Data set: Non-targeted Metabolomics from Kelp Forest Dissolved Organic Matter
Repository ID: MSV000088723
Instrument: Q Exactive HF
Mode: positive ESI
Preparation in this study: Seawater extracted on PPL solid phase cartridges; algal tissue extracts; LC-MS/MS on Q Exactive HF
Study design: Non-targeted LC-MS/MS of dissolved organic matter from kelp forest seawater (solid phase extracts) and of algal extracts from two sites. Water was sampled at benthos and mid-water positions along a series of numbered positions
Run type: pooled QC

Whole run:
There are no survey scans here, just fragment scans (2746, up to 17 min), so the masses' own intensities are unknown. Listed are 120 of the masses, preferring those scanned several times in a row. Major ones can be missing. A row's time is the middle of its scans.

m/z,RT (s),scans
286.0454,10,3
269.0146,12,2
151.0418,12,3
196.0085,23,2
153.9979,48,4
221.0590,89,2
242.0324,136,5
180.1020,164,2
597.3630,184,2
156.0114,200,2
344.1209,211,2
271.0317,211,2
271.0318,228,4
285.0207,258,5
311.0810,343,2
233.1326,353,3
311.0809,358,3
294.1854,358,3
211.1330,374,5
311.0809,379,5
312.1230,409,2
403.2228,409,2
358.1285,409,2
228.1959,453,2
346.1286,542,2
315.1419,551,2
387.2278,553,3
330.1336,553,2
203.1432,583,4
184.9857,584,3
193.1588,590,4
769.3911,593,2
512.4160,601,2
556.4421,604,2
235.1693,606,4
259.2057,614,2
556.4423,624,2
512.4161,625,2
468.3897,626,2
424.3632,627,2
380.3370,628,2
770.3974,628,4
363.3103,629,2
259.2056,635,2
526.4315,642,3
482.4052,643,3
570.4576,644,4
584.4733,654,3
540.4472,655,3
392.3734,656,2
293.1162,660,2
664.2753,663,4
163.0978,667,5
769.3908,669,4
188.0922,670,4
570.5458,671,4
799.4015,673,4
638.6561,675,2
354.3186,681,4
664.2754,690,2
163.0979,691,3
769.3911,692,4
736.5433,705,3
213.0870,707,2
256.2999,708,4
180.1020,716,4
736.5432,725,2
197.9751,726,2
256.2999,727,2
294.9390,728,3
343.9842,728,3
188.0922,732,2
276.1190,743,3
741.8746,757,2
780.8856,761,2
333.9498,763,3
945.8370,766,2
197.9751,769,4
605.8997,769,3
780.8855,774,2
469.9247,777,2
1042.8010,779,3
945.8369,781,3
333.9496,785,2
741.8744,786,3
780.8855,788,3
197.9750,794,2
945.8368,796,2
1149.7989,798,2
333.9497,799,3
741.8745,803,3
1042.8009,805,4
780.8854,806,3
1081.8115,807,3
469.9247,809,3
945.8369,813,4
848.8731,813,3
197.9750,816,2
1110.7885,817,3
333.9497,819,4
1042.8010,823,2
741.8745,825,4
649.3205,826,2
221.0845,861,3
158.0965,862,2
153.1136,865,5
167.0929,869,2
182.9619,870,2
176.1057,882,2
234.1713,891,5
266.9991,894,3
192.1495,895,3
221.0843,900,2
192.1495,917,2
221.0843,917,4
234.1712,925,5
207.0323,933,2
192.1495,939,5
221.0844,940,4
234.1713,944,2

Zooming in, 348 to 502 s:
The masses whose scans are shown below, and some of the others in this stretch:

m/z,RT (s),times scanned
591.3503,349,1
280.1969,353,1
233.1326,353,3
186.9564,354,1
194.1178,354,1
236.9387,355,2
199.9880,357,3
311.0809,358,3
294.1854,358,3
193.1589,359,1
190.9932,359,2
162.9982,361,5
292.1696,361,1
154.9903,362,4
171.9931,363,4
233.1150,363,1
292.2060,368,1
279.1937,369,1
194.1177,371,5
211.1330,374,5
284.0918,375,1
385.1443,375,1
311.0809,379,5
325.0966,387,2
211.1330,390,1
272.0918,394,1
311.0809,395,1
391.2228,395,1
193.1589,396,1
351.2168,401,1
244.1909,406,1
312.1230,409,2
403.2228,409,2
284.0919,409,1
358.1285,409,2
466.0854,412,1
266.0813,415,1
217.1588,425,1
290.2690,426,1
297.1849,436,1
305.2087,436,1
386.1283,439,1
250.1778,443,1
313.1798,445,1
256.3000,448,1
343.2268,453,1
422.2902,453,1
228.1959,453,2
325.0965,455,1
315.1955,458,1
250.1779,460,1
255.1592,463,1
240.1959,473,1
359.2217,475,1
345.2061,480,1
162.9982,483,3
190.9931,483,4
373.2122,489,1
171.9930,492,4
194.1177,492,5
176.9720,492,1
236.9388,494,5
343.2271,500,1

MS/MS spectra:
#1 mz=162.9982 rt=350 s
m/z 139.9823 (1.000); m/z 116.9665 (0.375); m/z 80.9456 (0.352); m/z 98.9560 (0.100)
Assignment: Likely inorganic or metal-containing ion. (p = 0.80)

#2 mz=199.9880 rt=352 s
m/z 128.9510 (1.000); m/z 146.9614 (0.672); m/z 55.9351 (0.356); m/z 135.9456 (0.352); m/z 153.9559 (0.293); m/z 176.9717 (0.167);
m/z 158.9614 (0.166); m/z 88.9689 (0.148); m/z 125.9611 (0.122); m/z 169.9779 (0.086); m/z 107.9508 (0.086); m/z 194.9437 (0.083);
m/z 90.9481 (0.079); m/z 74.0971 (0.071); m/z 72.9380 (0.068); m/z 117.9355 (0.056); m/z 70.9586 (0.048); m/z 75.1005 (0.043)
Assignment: Likely inorganic or metal-containing ion. (p = 0.80)

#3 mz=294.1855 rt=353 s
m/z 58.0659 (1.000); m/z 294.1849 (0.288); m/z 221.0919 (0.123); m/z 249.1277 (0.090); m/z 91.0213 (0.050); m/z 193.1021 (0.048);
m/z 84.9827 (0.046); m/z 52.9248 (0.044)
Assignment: Tentative composition C20H24NO+. (p = 0.84).
Peak assignments:
58.0659: C3H8N+
193.1021: C15H13+ (loss of C5H11NO)
249.1277: C18H17O+ (loss of C2H7N)
294.1849: C20H24NO+ (precursor)

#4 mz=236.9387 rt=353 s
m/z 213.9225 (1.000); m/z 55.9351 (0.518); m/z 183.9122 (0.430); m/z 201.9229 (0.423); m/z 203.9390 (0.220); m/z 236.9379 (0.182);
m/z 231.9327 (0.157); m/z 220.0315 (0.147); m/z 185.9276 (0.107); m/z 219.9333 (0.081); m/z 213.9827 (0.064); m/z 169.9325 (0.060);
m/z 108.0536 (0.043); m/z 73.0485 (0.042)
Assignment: Likely inorganic or metal-containing ion. (p = 0.80)

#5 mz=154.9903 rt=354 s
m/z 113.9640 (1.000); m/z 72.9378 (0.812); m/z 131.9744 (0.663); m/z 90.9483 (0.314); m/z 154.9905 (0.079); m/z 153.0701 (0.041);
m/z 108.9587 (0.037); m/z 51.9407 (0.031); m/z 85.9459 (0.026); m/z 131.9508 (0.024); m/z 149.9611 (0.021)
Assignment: Likely inorganic or metal-containing ion. (p = 0.80)

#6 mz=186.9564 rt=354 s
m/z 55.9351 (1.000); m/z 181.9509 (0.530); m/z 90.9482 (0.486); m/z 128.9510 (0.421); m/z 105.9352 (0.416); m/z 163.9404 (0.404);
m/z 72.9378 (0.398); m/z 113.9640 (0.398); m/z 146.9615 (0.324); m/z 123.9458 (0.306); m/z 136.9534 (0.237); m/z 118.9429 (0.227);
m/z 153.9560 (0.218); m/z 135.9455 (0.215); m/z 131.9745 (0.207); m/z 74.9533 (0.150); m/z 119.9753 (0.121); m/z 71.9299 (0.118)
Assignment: Likely inorganic or metal-containing ion. (p = 0.80)

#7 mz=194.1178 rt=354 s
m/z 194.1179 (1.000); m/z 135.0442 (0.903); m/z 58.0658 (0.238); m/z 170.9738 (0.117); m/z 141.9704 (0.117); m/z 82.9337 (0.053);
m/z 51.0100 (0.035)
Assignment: [M]+ of C11H16NO2; best candidate, uncertain: (4-carboxyphenyl)methyl-trimethylazanium, C[N+](C)(C)Cc1ccc(C(=O)O)cc1. (p = 0.56).
Peak assignments:
58.0658: C3H8N+ (loss of C8H8O2)
135.0442: C8H7O2+ (loss of C3H9N)
194.1179: C11H16NO2+ (precursor)
Possible structures for C11H16NO2 [M]+ (probability):
(4-carboxyphenyl)methyl-trimethylazanium, C[N+](C)(C)Cc1ccc(C(=O)O)cc1 (56%)
(3-carboxyphenyl)methyl-trimethylazanium, C[N+](C)(C)Cc1cccc(C(=O)O)c1 (6%)
other (38%)

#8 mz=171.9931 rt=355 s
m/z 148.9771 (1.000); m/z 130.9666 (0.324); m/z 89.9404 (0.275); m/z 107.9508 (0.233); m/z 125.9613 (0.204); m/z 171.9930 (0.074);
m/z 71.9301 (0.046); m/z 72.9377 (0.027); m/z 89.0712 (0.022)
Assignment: Likely inorganic or metal-containing ion. (p = 0.80)

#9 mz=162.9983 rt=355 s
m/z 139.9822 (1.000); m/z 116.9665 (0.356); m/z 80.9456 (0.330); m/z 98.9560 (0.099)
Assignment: Likely inorganic or metal-containing ion. (p = 0.80)

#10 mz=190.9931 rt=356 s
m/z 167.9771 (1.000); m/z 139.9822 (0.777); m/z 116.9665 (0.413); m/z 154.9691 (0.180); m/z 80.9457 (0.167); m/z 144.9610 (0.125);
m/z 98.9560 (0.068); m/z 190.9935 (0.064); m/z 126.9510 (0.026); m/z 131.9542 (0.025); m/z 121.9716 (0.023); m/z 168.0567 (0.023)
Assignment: Likely inorganic or metal-containing ion. (p = 0.80)

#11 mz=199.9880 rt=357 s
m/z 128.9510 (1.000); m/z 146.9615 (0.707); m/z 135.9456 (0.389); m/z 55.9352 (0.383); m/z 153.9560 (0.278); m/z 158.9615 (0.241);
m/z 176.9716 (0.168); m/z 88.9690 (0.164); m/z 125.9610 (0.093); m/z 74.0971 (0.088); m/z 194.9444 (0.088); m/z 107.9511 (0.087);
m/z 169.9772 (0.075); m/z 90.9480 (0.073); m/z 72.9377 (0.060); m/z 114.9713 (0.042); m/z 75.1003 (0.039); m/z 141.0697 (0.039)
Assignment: Likely inorganic or metal-containing ion. (p = 0.80)

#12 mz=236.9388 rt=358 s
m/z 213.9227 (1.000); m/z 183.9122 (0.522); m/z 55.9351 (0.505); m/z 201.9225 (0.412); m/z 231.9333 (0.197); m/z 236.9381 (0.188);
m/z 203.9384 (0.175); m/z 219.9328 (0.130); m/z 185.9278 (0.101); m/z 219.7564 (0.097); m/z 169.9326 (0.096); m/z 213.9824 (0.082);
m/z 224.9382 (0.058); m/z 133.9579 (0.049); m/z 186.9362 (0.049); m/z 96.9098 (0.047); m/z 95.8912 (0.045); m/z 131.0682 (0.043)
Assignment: Likely inorganic or metal-containing ion. (p = 0.80)

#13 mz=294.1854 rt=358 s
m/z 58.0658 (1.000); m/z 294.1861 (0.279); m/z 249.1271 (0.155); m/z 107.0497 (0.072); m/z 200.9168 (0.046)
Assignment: Likely formula C20H23NO ([M+H]+, ion C20H24NO+). (p = 0.89).
Peak assignments:
58.0658: C3H8N+
107.0497: C7H7O+ (loss of C13H17N)
249.1271: C18H17O+ (loss of C2H7N)
294.1861: C20H24NO+ (precursor)

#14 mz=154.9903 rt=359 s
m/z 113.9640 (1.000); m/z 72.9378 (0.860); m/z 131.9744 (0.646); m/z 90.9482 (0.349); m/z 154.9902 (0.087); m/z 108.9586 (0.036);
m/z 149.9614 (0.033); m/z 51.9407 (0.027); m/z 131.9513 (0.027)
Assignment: Likely inorganic or metal-containing ion. (p = 0.80)

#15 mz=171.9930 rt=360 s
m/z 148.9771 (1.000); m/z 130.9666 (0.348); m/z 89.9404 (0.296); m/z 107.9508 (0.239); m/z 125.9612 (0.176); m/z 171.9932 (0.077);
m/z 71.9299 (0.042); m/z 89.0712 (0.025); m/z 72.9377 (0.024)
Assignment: Likely inorganic or metal-containing ion. (p = 0.80)

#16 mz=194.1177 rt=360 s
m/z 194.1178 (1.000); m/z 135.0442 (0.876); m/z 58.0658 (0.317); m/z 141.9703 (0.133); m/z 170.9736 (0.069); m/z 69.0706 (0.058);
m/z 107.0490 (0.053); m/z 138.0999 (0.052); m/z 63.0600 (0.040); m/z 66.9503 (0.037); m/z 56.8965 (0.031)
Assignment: [M]+ of C11H16NO2; best candidate, uncertain: (4-carboxyphenyl)methyl-trimethylazanium, C[N+](C)(C)Cc1ccc(C(=O)O)cc1. (p = 0.56).
Peak assignments:
58.0658: C3H8N+ (loss of C8H8O2)
69.0706: C5H9+ (loss of C6H7NO2)
107.0490: C7H7O+ (loss of C4H9NO)
135.0442: C8H7O2+ (loss of C3H9N)
194.1178: C11H16NO2+ (precursor)
Possible structures for C11H16NO2 [M]+ (probability):
(4-carboxyphenyl)methyl-trimethylazanium, C[N+](C)(C)Cc1ccc(C(=O)O)cc1 (56%)
(3-carboxyphenyl)methyl-trimethylazanium, C[N+](C)(C)Cc1cccc(C(=O)O)c1 (6%)
other (38%)

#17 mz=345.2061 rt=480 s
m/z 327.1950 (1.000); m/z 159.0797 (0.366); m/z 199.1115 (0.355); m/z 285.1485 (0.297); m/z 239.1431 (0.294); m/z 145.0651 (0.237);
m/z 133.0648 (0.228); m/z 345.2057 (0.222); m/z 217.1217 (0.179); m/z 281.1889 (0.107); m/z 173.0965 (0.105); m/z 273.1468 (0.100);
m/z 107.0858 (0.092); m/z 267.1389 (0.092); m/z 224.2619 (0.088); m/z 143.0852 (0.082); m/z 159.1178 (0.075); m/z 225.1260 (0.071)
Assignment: Likely formula C21H28O4 ([M+H]+, ion C21H29O4+).

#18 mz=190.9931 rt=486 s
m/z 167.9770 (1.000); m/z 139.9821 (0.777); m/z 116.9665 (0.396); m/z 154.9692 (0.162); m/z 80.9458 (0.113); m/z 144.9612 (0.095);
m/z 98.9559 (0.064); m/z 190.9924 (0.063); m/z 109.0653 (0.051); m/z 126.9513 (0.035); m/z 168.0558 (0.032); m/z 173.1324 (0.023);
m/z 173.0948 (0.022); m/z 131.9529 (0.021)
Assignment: Likely inorganic or metal-containing ion. (p = 0.80)

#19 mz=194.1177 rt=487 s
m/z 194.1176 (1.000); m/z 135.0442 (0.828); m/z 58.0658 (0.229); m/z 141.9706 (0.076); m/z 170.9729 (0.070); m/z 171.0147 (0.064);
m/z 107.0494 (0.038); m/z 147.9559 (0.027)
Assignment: [M]+ of C11H16NO2; best candidate, uncertain: (4-carboxyphenyl)methyl-trimethylazanium, C[N+](C)(C)Cc1ccc(C(=O)O)cc1. (p = 0.57).
Peak assignments:
58.0658: C3H8N+ (loss of C8H8O2)
107.0494: C7H7O+ (loss of C4H9NO)
135.0442: C8H7O2+ (loss of C3H9N)
194.1176: C11H16NO2+ (precursor)
Possible structures for C11H16NO2 [M]+ (probability):
(4-carboxyphenyl)methyl-trimethylazanium, C[N+](C)(C)Cc1ccc(C(=O)O)cc1 (57%)
(3-carboxyphenyl)methyl-trimethylazanium, C[N+](C)(C)Cc1cccc(C(=O)O)c1 (6%)
other (37%)

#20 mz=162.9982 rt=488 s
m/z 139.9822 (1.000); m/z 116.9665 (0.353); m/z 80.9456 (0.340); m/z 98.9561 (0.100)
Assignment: Likely inorganic or metal-containing ion. (p = 0.80)

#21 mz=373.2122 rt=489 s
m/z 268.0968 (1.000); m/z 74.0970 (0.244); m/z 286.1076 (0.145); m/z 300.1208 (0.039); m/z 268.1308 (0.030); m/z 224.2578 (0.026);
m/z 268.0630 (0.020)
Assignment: Low-mass fragments fit 74.0970 C4H12N+. Candidate ion formulas, none certain: C21H29N2O4+ 0.11. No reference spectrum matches.

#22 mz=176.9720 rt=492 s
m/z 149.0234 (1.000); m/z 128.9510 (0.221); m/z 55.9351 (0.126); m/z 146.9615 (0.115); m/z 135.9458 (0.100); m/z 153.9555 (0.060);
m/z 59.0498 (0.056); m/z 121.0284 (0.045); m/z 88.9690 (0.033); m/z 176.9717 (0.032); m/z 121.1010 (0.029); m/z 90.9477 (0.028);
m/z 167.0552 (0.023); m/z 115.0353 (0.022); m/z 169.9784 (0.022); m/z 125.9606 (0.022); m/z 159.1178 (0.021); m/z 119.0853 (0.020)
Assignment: Likely inorganic or metal-containing ion. A better scan would help confirm this. (p = 0.78)

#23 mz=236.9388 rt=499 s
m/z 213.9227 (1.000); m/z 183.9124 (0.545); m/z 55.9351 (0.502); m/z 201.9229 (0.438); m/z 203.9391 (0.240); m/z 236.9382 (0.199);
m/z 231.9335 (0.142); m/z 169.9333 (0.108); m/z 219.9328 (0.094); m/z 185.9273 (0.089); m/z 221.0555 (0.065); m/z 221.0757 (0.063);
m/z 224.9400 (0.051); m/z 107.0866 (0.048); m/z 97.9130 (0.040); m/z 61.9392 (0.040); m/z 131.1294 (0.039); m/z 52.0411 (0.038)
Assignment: Likely inorganic or metal-containing ion. (p = 0.80)

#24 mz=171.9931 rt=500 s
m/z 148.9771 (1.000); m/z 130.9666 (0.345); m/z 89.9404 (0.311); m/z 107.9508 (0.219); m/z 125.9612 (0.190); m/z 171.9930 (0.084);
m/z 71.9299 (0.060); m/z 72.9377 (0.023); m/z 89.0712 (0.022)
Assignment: Likely inorganic or metal-containing ion. (p = 0.80)

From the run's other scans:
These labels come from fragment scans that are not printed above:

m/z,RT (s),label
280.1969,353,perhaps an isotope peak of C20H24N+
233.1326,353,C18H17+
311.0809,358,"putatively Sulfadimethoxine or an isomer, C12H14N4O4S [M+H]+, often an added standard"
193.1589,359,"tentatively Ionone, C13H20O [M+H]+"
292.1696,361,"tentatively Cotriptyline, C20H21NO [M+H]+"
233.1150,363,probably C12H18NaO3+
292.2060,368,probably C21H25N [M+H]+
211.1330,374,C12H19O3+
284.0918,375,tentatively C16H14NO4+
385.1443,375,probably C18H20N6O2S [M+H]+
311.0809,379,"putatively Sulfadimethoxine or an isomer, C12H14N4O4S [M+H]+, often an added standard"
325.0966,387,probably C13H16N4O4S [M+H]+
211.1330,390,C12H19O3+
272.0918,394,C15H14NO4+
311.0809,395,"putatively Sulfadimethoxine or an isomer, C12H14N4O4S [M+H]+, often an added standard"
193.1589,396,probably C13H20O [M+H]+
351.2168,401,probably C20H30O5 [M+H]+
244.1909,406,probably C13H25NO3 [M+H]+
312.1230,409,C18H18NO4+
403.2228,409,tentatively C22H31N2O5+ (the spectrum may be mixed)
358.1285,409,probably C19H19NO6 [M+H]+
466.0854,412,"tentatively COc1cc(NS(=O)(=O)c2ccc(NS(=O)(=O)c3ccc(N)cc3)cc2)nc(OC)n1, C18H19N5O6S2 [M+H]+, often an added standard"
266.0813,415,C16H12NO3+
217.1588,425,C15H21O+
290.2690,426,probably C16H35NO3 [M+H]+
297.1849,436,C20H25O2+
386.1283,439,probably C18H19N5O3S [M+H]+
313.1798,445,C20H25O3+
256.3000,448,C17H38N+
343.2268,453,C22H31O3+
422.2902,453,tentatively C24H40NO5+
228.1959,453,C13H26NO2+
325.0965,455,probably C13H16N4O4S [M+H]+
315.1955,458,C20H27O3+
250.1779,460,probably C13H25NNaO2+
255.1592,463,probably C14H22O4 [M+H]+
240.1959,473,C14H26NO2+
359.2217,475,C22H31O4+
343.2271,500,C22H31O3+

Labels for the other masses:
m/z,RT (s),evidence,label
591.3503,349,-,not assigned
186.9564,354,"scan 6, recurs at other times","probably an inorganic or metal-containing ion (perhaps background, or a peak's tail)"
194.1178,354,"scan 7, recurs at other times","tentatively (4-carboxyphenyl)methyl-trimethylazanium, C11H16NO2 [M]+, usually a lab contaminant (perhaps background, or a peak's tail)"
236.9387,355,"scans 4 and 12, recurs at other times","probably an inorganic or metal-containing ion (perhaps background, or a peak's tail)"
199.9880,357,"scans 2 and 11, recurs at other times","probably an inorganic or metal-containing ion (perhaps background, or a peak's tail)"
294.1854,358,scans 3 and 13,probably C20H23NO [M+H]+
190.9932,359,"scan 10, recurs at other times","probably an inorganic or metal-containing ion (perhaps background, or a peak's tail)"
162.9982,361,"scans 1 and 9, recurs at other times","probably an inorganic or metal-containing ion (perhaps background, or a peak's tail)"
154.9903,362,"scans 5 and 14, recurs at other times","probably an inorganic or metal-containing ion (perhaps background, or a peak's tail)"
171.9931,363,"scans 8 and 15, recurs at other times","probably an inorganic or metal-containing ion (perhaps background, or a peak's tail)"
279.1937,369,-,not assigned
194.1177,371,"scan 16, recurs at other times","tentatively (4-carboxyphenyl)methyl-trimethylazanium, C11H16NO2 [M]+, usually a lab contaminant (perhaps background, or a peak's tail)"
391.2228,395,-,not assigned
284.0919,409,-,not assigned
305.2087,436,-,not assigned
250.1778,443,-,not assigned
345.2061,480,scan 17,probably C21H28O4 [M+H]+
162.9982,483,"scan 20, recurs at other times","probably an inorganic or metal-containing ion (perhaps background, or a peak's tail)"
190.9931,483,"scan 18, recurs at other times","probably an inorganic or metal-containing ion (perhaps background, or a peak's tail)"
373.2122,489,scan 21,not assigned
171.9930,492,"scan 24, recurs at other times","probably an inorganic or metal-containing ion (perhaps background, or a peak's tail)"
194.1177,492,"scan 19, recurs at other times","tentatively (4-carboxyphenyl)methyl-trimethylazanium, C11H16NO2 [M]+, usually a lab contaminant (perhaps background, or a peak's tail)"
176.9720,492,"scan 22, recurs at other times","probably an inorganic or metal-containing ion (perhaps background, or a peak's tail)"
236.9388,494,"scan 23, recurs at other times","probably an inorganic or metal-containing ion (perhaps background, or a peak's tail)"